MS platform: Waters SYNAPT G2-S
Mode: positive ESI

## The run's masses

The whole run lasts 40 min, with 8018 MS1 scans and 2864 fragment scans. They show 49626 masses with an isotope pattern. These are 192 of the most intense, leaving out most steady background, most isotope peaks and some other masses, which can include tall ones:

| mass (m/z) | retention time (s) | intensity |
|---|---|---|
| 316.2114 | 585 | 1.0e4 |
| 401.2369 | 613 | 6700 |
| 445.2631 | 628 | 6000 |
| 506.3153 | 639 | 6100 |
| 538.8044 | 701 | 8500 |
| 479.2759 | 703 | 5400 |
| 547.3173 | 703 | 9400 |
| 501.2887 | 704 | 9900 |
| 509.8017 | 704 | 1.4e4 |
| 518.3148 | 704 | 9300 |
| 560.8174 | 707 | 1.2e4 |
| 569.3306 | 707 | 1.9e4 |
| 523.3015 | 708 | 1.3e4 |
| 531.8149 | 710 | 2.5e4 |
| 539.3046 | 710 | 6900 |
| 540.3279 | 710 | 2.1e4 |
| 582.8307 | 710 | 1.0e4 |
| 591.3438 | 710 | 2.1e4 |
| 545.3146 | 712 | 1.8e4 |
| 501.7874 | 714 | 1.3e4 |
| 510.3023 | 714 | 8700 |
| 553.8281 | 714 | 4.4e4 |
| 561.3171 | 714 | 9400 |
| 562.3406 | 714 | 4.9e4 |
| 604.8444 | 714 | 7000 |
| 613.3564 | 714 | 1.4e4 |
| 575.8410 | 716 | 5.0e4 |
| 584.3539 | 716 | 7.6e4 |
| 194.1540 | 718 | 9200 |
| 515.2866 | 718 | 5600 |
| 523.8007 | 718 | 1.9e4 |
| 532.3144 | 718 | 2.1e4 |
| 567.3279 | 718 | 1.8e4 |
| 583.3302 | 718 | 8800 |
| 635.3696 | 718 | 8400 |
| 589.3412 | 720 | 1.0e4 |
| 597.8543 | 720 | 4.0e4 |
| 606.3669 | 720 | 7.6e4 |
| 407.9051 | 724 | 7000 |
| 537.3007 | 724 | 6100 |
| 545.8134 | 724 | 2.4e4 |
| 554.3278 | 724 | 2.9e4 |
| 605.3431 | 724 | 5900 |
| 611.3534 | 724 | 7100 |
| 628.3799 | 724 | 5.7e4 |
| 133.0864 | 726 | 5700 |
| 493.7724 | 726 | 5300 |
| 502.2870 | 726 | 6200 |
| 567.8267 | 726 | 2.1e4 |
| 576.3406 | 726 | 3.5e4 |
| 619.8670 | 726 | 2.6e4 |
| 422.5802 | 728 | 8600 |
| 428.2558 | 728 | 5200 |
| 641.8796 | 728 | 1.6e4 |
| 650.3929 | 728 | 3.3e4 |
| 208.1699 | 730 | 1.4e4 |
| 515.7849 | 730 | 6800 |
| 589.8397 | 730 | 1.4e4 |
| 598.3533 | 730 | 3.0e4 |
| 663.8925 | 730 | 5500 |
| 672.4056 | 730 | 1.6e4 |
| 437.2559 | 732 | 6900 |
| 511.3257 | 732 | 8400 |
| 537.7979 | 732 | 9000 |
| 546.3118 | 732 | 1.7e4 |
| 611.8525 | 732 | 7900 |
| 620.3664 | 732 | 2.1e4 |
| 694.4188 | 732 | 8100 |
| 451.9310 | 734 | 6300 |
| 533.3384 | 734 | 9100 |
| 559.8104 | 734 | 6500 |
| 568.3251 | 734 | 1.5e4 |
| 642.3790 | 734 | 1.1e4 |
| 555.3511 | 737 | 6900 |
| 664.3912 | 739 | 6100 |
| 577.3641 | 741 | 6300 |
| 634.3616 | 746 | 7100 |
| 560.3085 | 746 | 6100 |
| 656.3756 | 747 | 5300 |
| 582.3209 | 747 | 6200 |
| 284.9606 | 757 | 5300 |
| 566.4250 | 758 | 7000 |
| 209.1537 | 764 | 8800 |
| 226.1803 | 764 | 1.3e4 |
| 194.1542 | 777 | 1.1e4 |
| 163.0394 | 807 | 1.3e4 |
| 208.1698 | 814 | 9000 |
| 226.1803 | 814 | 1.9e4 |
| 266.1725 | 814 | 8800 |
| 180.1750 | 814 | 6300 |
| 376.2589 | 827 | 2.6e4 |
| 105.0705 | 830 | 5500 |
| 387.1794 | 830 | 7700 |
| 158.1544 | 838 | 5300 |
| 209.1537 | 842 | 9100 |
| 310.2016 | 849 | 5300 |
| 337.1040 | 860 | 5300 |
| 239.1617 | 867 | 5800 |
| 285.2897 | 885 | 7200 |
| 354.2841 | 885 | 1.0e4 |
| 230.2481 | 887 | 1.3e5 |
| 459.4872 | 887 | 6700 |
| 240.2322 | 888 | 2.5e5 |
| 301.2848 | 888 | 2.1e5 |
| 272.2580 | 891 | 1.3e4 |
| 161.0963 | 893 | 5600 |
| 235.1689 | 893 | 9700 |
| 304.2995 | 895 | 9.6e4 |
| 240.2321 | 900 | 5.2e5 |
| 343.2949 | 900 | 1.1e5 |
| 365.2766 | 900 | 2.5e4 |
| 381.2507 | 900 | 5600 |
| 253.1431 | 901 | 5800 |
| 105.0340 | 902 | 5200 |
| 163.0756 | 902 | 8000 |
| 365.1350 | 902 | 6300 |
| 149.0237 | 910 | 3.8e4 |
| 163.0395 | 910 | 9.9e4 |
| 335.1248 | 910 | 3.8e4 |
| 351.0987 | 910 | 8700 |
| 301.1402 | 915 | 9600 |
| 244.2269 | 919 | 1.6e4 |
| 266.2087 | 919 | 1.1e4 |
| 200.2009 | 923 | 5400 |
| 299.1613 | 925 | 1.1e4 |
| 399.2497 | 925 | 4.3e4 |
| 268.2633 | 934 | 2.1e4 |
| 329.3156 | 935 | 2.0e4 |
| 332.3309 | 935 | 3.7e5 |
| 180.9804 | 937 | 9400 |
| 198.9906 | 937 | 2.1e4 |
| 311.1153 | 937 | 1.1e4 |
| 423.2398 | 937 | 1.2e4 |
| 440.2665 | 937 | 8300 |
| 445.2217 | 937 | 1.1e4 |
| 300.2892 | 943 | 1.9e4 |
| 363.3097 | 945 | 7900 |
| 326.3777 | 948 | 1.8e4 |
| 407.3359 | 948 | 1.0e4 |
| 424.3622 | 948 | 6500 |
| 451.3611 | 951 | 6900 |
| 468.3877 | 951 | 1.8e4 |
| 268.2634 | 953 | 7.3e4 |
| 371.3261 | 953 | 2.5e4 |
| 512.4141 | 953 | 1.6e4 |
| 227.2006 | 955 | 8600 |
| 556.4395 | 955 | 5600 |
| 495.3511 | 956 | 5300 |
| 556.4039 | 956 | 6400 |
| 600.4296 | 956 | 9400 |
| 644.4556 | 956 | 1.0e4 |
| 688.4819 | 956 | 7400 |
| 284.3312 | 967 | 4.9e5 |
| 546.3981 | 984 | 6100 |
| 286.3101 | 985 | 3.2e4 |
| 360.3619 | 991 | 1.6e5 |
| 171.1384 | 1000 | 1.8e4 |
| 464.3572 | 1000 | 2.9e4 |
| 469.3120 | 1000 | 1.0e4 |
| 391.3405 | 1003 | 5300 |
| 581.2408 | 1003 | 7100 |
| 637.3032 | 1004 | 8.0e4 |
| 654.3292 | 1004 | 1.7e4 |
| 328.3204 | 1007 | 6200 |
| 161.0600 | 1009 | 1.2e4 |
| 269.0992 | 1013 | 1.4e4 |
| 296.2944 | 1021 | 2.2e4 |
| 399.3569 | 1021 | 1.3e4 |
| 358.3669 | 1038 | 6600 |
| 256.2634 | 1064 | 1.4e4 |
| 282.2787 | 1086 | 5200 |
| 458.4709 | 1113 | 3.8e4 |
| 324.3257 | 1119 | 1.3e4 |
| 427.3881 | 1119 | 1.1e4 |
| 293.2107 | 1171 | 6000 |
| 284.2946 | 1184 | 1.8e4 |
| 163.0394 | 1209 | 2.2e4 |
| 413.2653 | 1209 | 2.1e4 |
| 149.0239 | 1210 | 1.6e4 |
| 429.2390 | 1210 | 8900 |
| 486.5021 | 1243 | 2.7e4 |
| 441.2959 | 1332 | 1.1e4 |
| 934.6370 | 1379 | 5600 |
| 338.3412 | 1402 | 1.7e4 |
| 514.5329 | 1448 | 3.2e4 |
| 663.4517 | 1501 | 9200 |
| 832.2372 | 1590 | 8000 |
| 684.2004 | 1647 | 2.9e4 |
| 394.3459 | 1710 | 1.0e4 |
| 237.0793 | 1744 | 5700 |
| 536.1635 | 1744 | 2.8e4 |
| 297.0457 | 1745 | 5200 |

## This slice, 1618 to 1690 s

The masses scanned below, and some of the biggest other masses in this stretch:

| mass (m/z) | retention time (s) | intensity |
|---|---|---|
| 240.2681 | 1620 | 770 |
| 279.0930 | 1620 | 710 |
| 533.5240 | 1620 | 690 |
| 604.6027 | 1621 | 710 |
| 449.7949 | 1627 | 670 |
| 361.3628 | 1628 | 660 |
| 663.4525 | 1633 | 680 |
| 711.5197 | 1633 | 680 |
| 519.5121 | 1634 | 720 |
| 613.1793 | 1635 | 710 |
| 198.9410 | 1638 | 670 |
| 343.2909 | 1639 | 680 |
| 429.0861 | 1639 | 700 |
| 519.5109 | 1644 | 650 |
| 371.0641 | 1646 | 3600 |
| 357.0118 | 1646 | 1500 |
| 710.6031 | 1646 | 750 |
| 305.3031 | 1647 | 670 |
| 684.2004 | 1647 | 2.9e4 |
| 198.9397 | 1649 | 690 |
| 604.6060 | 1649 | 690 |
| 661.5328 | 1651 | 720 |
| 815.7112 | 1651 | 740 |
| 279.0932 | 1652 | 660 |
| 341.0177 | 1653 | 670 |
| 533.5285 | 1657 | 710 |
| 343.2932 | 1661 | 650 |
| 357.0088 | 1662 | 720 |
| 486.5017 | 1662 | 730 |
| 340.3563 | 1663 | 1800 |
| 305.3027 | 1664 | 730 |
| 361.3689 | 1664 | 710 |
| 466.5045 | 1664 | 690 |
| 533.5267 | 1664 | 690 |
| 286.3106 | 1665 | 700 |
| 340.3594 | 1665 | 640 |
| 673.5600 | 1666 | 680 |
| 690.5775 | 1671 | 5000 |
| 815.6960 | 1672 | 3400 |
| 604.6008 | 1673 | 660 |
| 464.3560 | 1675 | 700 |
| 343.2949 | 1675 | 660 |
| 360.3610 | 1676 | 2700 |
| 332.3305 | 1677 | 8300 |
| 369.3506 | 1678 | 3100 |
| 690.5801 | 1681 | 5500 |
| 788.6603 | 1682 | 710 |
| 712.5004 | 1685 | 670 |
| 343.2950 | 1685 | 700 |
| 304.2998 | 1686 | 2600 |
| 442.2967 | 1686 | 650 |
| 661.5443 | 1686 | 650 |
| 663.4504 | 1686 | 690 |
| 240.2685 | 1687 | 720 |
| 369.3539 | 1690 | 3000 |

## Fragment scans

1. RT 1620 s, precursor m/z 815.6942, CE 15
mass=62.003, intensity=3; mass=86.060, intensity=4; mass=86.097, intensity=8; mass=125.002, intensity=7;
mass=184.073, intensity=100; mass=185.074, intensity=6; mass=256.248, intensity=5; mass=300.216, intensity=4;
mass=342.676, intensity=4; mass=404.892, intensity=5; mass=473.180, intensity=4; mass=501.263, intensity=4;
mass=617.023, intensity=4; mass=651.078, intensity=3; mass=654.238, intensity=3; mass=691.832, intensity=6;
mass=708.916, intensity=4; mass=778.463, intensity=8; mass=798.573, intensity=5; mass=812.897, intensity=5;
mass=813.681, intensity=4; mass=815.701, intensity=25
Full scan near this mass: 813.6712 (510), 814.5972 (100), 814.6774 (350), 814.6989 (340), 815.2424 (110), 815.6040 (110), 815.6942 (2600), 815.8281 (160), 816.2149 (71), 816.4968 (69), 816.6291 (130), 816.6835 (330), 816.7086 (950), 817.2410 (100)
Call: Lipid: SM 42:1;O2 (C47H95N2O6P, [M+H]+).
Peak assignments:
m/z 815.701 C47H96N2O6P+ (precursor)
m/z 86.097 C5H12N+
m/z 86.060 C4H8NO+

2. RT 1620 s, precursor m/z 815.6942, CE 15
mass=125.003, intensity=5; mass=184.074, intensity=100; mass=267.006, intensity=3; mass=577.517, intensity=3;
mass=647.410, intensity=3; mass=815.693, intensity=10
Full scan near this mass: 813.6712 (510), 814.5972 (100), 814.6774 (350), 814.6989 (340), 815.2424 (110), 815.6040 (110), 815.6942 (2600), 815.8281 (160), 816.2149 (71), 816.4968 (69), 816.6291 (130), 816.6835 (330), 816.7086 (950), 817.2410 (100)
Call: SM 42:1;O2, C47H95N2O6P, [M+H]+; sphingomyelin by its class-specific fragments.

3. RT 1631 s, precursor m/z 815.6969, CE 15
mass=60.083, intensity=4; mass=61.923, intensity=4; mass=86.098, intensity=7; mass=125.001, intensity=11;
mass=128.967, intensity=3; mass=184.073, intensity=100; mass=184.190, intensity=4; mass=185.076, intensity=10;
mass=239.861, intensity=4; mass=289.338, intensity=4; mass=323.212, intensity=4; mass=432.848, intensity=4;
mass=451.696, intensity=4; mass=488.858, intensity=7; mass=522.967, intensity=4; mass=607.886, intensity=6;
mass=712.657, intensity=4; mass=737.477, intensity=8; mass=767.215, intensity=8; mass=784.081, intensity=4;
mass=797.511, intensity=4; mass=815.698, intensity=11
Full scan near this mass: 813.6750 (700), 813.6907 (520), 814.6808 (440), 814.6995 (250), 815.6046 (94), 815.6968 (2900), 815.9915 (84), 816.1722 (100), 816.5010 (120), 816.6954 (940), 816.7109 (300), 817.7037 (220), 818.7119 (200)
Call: Fragments are those of a sphingomyelin. Mass fits SM 42:1;O2, C47H95N2O6P, as [M+H]+.
Peak assignments:
m/z 815.698 C47H96N2O6P+ (precursor)
m/z 184.073 C5H15NO4P+
m/z 125.001 C2H6O4P+
m/z 86.098 C5H12N+

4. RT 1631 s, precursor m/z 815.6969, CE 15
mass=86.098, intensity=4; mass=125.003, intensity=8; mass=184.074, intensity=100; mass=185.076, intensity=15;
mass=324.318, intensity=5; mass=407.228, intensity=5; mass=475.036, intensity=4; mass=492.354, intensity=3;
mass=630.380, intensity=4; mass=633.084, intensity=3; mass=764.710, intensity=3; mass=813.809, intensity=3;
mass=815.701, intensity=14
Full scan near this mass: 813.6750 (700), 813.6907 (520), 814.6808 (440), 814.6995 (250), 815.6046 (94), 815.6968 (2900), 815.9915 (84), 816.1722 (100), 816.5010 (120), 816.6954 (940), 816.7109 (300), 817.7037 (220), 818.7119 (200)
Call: sphingomyelin; SM 42:1;O2; C47H95N2O6P; [M+H]+. Sum composition; the individual chains are not resolved.
Peak assignments:
m/z 815.701 C47H96N2O6P+ (precursor)
m/z 86.098 C5H12N+

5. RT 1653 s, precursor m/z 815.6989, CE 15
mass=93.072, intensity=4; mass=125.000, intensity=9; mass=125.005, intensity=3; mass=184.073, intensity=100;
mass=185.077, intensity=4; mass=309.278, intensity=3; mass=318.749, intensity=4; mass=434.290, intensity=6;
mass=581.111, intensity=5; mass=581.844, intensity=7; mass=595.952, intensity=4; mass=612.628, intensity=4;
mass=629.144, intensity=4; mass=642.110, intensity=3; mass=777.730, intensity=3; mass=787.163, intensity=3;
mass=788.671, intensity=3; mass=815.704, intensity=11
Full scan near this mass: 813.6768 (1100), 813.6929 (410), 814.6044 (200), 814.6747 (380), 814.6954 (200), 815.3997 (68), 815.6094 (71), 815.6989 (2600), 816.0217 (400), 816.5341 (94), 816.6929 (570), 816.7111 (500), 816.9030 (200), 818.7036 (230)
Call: Fragments are those of a sphingomyelin. Mass fits SM 42:1;O2, C47H95N2O6P, as [M+H]+.
Peak assignments:
m/z 815.704 C47H96N2O6P+ (precursor)
m/z 125.000 C2H6O4P+

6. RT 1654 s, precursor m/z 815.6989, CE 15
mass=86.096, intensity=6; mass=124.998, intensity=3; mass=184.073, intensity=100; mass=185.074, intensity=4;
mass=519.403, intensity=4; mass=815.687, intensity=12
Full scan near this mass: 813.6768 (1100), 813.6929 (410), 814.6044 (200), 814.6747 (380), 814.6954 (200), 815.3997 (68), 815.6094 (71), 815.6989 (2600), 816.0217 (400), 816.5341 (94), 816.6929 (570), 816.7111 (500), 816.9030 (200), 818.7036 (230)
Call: SM 42:1;O2, C47H95N2O6P, [M+H]+; sphingomyelin by its class-specific fragments. Only the total of carbons and double bonds is known.
Peak assignments:
m/z 815.687 C47H96N2O6P+ (precursor)
m/z 86.096 C5H12N+

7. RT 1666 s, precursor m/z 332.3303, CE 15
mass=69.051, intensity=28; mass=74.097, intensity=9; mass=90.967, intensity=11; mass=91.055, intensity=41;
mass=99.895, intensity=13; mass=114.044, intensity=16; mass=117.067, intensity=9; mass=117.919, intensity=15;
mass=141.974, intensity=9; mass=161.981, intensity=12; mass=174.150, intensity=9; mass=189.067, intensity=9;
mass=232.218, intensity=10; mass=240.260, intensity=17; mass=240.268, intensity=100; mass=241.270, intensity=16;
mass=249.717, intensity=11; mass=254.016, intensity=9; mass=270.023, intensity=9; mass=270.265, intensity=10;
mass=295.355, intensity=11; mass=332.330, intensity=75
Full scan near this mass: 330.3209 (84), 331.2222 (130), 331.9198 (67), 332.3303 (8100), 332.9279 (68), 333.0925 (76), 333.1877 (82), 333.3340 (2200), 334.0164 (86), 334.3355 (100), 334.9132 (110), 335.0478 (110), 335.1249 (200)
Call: [M]+ of C23H42N; a weak lead is Benzyl-dimethyl-tetradecylammonium, CCCCCCCCCCCCCC[N+](C)(C)Cc1ccccc1 or something close to it.

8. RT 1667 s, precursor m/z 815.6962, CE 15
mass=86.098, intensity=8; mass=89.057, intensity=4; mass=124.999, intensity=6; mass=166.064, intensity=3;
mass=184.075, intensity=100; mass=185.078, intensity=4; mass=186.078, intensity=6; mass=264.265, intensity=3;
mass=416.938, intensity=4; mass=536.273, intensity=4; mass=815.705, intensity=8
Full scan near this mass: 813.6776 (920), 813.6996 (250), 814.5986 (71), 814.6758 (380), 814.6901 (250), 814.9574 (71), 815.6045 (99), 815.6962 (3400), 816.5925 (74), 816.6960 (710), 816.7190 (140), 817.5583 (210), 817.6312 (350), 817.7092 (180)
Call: Lipid: SM 42:1;O2 (C47H95N2O6P, [M+H]+). Only the total of carbons and double bonds is known.
Peak assignments:
m/z 815.705 C47H96N2O6P+ (precursor)
m/z 184.075 C12H10NO+

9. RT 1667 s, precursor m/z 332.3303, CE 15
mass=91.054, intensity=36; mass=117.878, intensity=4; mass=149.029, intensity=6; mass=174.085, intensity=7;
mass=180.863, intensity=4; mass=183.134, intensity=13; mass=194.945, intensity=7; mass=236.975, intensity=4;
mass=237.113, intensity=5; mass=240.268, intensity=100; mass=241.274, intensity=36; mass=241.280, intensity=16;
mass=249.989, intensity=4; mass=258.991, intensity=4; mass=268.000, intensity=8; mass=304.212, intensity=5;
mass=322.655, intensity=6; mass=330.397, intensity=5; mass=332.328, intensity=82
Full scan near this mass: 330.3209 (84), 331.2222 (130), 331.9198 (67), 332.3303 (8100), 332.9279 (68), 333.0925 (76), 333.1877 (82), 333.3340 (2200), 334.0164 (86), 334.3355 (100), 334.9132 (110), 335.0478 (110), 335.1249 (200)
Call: [M]+ of C23H42N; a weak lead is Benzyl-dimethyl-tetradecylammonium, CCCCCCCCCCCCCC[N+](C)(C)Cc1ccccc1 or something close to it. A better scan would help confirm this.
Peak assignments:
m/z 332.328 C23H42N+ (precursor)
m/z 240.268 C16H34N+ (C7H8 lost)
m/z 91.054 C7H7+

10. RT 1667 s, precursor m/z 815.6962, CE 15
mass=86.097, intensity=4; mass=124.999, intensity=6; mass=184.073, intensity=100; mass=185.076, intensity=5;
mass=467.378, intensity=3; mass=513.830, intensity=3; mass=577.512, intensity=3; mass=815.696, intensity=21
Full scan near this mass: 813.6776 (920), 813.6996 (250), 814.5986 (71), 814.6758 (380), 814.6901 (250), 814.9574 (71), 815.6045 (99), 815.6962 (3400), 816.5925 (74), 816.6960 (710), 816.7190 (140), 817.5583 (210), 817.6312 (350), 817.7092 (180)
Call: sphingomyelin; SM 42:1;O2; C47H95N2O6P; [M+H]+.
Peak assignments:
m/z 815.696 C47H96N2O6P+ (precursor)
m/z 86.097 C5H12N+

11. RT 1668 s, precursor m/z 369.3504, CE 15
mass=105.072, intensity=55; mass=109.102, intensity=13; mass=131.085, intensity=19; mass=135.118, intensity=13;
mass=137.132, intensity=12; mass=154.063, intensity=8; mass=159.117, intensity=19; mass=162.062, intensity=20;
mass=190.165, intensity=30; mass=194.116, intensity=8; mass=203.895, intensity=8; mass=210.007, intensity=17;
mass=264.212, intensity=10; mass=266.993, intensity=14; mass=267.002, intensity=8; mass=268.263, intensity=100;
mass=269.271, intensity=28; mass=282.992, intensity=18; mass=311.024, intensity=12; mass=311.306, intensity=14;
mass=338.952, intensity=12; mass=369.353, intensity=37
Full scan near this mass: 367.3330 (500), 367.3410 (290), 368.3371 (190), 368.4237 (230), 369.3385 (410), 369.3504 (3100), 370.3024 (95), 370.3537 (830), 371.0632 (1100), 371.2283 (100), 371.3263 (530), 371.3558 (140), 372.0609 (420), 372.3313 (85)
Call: Ion formula probably C27H45+. This spectrum alone may not be enough to confirm it. Some main peaks are unassigned, so the spectrum may be mixed.

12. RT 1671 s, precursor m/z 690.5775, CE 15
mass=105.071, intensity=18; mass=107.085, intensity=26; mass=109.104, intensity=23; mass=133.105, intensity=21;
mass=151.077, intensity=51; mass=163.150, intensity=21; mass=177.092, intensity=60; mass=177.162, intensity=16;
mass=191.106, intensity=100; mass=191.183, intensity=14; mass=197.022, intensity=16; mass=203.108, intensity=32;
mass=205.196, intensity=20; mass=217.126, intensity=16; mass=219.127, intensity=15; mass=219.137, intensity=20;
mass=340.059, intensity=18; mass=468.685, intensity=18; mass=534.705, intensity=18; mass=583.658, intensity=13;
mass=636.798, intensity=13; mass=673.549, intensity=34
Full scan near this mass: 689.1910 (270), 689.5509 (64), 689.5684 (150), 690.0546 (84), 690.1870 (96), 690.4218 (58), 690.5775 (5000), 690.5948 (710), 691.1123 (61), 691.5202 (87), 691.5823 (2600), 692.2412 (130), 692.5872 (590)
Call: Losses from the precursor: NH3 to 673.549. No formula scored well. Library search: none.

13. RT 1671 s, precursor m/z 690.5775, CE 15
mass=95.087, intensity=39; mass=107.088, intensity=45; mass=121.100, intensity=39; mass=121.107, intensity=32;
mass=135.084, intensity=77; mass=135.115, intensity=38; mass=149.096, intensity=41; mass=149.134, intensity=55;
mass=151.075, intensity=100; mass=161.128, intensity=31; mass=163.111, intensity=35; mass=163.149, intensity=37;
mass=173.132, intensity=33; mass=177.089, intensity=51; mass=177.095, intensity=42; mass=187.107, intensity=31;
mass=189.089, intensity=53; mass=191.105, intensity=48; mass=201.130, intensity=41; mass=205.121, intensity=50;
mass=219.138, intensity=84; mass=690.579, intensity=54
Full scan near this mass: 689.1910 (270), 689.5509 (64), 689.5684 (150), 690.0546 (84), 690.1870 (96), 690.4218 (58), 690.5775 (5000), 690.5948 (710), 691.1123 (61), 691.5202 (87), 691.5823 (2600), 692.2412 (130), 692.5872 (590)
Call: Fragments with one fitting formula: 163.149 C12H19+, 95.087 C7H11+. No formula scored well. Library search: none.

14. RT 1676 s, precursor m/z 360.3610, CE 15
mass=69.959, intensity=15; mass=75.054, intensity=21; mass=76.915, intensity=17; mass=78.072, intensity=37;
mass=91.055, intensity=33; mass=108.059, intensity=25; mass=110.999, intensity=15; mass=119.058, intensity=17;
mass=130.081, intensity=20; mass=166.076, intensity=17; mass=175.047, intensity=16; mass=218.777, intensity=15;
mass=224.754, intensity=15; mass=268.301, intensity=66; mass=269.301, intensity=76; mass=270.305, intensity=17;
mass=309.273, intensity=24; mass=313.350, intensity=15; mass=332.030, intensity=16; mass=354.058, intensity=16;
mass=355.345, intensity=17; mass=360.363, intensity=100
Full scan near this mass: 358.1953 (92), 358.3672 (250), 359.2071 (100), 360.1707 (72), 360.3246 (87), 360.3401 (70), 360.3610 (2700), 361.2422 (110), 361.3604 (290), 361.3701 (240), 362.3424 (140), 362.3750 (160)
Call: Ion formula probably C25H46N+. Some main peaks are unassigned, so the spectrum may be mixed.

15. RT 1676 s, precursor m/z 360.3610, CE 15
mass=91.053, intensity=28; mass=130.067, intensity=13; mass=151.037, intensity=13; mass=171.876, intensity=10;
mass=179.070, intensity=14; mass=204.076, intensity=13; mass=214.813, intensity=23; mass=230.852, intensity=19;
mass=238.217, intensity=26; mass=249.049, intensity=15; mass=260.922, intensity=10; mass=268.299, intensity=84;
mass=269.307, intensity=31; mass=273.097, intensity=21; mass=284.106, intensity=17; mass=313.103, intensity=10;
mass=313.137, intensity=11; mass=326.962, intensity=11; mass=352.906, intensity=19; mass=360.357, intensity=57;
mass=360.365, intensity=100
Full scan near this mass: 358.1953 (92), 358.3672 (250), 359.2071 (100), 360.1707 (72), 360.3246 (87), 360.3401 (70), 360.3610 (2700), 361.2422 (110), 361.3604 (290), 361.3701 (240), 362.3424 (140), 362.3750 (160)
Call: [M]+ of C25H46N; a weak lead is Cetalkonium, CCCCCCCCCCCCCCCC[N+](C)(C)Cc1ccccc1 or something close to it.

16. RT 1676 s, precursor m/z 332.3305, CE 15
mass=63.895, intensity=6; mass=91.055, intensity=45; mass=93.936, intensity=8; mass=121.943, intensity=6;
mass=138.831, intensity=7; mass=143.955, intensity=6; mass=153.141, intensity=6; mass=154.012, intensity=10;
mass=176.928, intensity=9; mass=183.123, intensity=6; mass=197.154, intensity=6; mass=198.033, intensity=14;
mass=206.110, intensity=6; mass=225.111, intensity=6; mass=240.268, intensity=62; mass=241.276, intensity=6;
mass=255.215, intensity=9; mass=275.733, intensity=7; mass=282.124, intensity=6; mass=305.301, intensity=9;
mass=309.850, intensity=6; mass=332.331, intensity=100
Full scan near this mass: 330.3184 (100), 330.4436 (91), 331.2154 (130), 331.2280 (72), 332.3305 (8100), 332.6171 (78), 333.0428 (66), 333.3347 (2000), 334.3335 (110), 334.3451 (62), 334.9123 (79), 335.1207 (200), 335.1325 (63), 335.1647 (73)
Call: [M]+ of C23H42N; a weak lead is Benzyl-dimethyl-tetradecylammonium, CCCCCCCCCCCCCC[N+](C)(C)Cc1ccccc1 or something close to it. Class: Benzene and substituted derivatives.
Peak assignments:
m/z 332.331 C23H42N+ (precursor)
m/z 240.268 C16H34N+ (C7H8 lost)
m/z 91.055 C7H7+

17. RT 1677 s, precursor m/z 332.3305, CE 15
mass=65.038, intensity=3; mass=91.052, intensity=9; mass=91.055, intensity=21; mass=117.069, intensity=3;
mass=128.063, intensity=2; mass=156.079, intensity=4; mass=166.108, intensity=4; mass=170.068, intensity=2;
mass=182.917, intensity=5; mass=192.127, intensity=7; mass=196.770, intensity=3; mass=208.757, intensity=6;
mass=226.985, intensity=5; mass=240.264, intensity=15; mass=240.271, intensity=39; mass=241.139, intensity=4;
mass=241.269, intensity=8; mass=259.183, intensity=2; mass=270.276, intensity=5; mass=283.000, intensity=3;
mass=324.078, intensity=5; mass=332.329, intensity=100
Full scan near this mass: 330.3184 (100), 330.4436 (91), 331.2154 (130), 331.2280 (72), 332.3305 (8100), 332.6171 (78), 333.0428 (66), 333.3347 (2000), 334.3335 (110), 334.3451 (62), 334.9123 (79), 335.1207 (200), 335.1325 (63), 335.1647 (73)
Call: Ion formula probably C23H42N+.

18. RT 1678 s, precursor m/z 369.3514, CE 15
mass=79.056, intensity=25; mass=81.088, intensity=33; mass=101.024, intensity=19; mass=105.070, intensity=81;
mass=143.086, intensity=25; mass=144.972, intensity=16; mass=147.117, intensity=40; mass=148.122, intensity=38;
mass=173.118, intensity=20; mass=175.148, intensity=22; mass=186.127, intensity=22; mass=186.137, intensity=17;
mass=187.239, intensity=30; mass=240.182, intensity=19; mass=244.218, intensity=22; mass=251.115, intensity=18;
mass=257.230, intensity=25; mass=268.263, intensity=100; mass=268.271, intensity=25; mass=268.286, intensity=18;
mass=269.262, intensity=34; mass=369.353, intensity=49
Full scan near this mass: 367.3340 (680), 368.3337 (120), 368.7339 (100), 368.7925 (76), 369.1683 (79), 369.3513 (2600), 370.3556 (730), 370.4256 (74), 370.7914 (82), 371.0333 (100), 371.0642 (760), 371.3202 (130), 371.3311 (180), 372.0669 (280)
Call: Ion formula probably C27H45+. This spectrum alone may not be enough to confirm it. Some main peaks are unassigned, so the spectrum may be mixed.

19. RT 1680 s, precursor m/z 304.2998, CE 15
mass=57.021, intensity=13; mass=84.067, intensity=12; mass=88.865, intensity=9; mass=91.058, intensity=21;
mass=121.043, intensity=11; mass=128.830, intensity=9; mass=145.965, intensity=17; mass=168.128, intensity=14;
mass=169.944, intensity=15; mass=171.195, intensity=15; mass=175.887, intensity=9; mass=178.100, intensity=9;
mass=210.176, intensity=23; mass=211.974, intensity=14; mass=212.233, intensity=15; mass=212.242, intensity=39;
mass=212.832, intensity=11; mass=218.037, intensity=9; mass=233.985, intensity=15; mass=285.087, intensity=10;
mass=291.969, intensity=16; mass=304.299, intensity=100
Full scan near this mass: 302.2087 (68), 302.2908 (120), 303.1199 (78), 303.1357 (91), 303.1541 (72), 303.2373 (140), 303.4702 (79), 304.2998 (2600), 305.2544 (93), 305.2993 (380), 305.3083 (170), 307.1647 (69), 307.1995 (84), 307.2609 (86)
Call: Ion formula probably C21H38N+. A better scan would help confirm this. Some main peaks are unassigned, so the spectrum may be mixed.

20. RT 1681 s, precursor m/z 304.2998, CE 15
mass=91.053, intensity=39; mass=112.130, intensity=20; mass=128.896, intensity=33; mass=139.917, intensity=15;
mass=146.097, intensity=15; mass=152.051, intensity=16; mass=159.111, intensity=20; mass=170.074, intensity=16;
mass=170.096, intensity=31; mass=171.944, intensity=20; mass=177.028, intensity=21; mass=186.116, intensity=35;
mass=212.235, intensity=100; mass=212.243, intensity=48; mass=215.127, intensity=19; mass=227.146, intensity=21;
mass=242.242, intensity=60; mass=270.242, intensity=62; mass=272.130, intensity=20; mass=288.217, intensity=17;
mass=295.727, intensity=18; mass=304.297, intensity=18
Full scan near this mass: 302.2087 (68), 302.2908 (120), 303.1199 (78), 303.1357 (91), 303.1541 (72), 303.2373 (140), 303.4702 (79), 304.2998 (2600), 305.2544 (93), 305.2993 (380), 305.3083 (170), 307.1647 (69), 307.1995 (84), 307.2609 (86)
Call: [M]+ of C21H38N; a weak lead is Benzododecinium, CCCCCCCCCCCC[N+](C)(C)Cc1ccccc1 or something close to it. Some main peaks are unassigned, so the spectrum may be mixed.

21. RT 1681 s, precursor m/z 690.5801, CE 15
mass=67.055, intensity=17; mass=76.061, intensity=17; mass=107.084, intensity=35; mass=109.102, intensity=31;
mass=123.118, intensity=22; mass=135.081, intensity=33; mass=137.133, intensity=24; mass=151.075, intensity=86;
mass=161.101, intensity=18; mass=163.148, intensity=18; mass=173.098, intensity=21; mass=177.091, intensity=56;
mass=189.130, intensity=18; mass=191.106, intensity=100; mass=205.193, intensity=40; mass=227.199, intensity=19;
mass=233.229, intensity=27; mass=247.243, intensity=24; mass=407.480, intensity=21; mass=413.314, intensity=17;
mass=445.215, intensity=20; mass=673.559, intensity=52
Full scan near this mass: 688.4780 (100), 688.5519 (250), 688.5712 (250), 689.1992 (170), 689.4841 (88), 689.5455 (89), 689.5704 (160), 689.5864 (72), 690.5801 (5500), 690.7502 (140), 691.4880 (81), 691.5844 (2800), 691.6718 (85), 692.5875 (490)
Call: Fragments with one fitting formula: 163.148 C12H19+, 137.133 C10H17+, 123.118 C9H15+, 109.102 C8H13+, 67.055 C5H7+. No formula scored well. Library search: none.

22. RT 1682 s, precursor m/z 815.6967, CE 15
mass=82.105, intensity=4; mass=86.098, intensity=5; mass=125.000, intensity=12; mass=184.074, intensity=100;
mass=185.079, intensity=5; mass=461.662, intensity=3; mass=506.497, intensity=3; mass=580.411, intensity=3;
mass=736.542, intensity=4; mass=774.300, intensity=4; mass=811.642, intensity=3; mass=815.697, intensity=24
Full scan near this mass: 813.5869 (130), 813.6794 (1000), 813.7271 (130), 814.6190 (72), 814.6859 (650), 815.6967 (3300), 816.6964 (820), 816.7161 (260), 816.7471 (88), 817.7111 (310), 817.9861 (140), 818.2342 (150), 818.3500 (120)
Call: [M+H]+ of SM 42:1;O2, C47H95N2O6P (rule-based lipid annotation).
Peak assignments:
m/z 815.697 C47H96N2O6P+ (precursor)
m/z 125.000 C2H6O4P+
m/z 86.098 C5H12N+

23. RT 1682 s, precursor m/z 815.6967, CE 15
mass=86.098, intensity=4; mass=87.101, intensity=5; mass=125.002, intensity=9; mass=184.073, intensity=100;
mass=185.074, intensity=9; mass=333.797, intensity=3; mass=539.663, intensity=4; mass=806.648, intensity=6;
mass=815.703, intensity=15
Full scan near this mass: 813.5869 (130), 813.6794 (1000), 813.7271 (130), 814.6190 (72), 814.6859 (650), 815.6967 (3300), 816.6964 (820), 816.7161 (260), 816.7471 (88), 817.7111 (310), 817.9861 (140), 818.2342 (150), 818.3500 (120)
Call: Level 3: SM 42:1;O2 | C47H95N2O6P | [M+H]+. Only the total of carbons and double bonds is known.

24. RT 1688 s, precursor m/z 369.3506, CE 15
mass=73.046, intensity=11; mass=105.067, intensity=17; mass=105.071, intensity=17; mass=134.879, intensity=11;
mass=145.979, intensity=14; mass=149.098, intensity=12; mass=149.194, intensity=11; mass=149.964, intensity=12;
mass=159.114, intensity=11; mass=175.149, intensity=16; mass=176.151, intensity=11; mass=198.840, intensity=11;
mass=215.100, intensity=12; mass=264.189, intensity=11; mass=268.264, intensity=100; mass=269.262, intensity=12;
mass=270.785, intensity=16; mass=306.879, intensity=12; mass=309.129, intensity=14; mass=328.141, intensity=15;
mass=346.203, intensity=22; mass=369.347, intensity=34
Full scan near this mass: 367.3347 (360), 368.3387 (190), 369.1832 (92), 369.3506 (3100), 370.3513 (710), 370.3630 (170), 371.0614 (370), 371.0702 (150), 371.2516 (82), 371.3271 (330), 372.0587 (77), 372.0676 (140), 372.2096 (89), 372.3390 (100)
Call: Formula candidates: C22H45N2O2+ 0.11. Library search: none.

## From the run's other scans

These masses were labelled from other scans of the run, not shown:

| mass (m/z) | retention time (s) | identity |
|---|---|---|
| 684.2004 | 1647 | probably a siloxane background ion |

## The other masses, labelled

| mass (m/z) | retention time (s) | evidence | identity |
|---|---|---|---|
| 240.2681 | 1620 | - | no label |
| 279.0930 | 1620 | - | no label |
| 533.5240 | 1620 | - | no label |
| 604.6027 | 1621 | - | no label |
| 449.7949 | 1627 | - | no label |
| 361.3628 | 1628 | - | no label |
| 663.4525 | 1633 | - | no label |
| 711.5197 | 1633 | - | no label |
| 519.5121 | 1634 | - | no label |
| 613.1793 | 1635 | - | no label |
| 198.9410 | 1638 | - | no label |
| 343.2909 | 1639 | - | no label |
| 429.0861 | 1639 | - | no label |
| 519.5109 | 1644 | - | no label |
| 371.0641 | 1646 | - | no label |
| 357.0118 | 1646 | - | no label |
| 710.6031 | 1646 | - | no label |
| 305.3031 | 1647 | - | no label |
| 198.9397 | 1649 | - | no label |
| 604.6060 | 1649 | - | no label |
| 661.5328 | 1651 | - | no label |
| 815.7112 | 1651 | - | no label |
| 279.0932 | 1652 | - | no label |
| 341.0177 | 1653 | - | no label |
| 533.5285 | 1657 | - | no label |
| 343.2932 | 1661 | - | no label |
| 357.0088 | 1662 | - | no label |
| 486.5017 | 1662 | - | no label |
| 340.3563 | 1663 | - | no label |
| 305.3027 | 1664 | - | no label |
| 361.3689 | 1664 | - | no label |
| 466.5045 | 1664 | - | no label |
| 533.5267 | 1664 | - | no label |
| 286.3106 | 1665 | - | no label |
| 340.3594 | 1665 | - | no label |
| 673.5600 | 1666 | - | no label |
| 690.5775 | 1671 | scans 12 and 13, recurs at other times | no label (perhaps background, or a peak's tail) |
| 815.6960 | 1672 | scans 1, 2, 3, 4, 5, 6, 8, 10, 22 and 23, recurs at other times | SM 42:1;O2, C47H95N2O6P [M+H]+ (perhaps background, or a peak's tail) |
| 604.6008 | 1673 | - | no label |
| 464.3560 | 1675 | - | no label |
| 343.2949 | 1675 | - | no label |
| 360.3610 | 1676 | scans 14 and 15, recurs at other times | tentatively Cetalkonium or an isomer, C25H46N [M]+, usually a lab contaminant (perhaps background, or a peak's tail) |
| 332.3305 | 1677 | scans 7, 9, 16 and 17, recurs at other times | tentatively Benzyl-dimethyl-tetradecylammonium or an isomer, C23H42N [M]+, usually a lab contaminant (perhaps background, or a peak's tail) |
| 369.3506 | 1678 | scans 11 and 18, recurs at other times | tentatively C27H45+ (the spectrum may be mixed) (perhaps background, or a peak's tail) |
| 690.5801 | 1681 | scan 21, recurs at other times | no label (perhaps background, or a peak's tail) |
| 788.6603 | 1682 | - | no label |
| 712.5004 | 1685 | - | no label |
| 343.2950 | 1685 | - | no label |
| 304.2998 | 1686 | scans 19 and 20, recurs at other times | tentatively Benzododecinium or an isomer, C21H38N [M]+ (the spectrum may be mixed), usually a lab contaminant (perhaps background, or a peak's tail) |
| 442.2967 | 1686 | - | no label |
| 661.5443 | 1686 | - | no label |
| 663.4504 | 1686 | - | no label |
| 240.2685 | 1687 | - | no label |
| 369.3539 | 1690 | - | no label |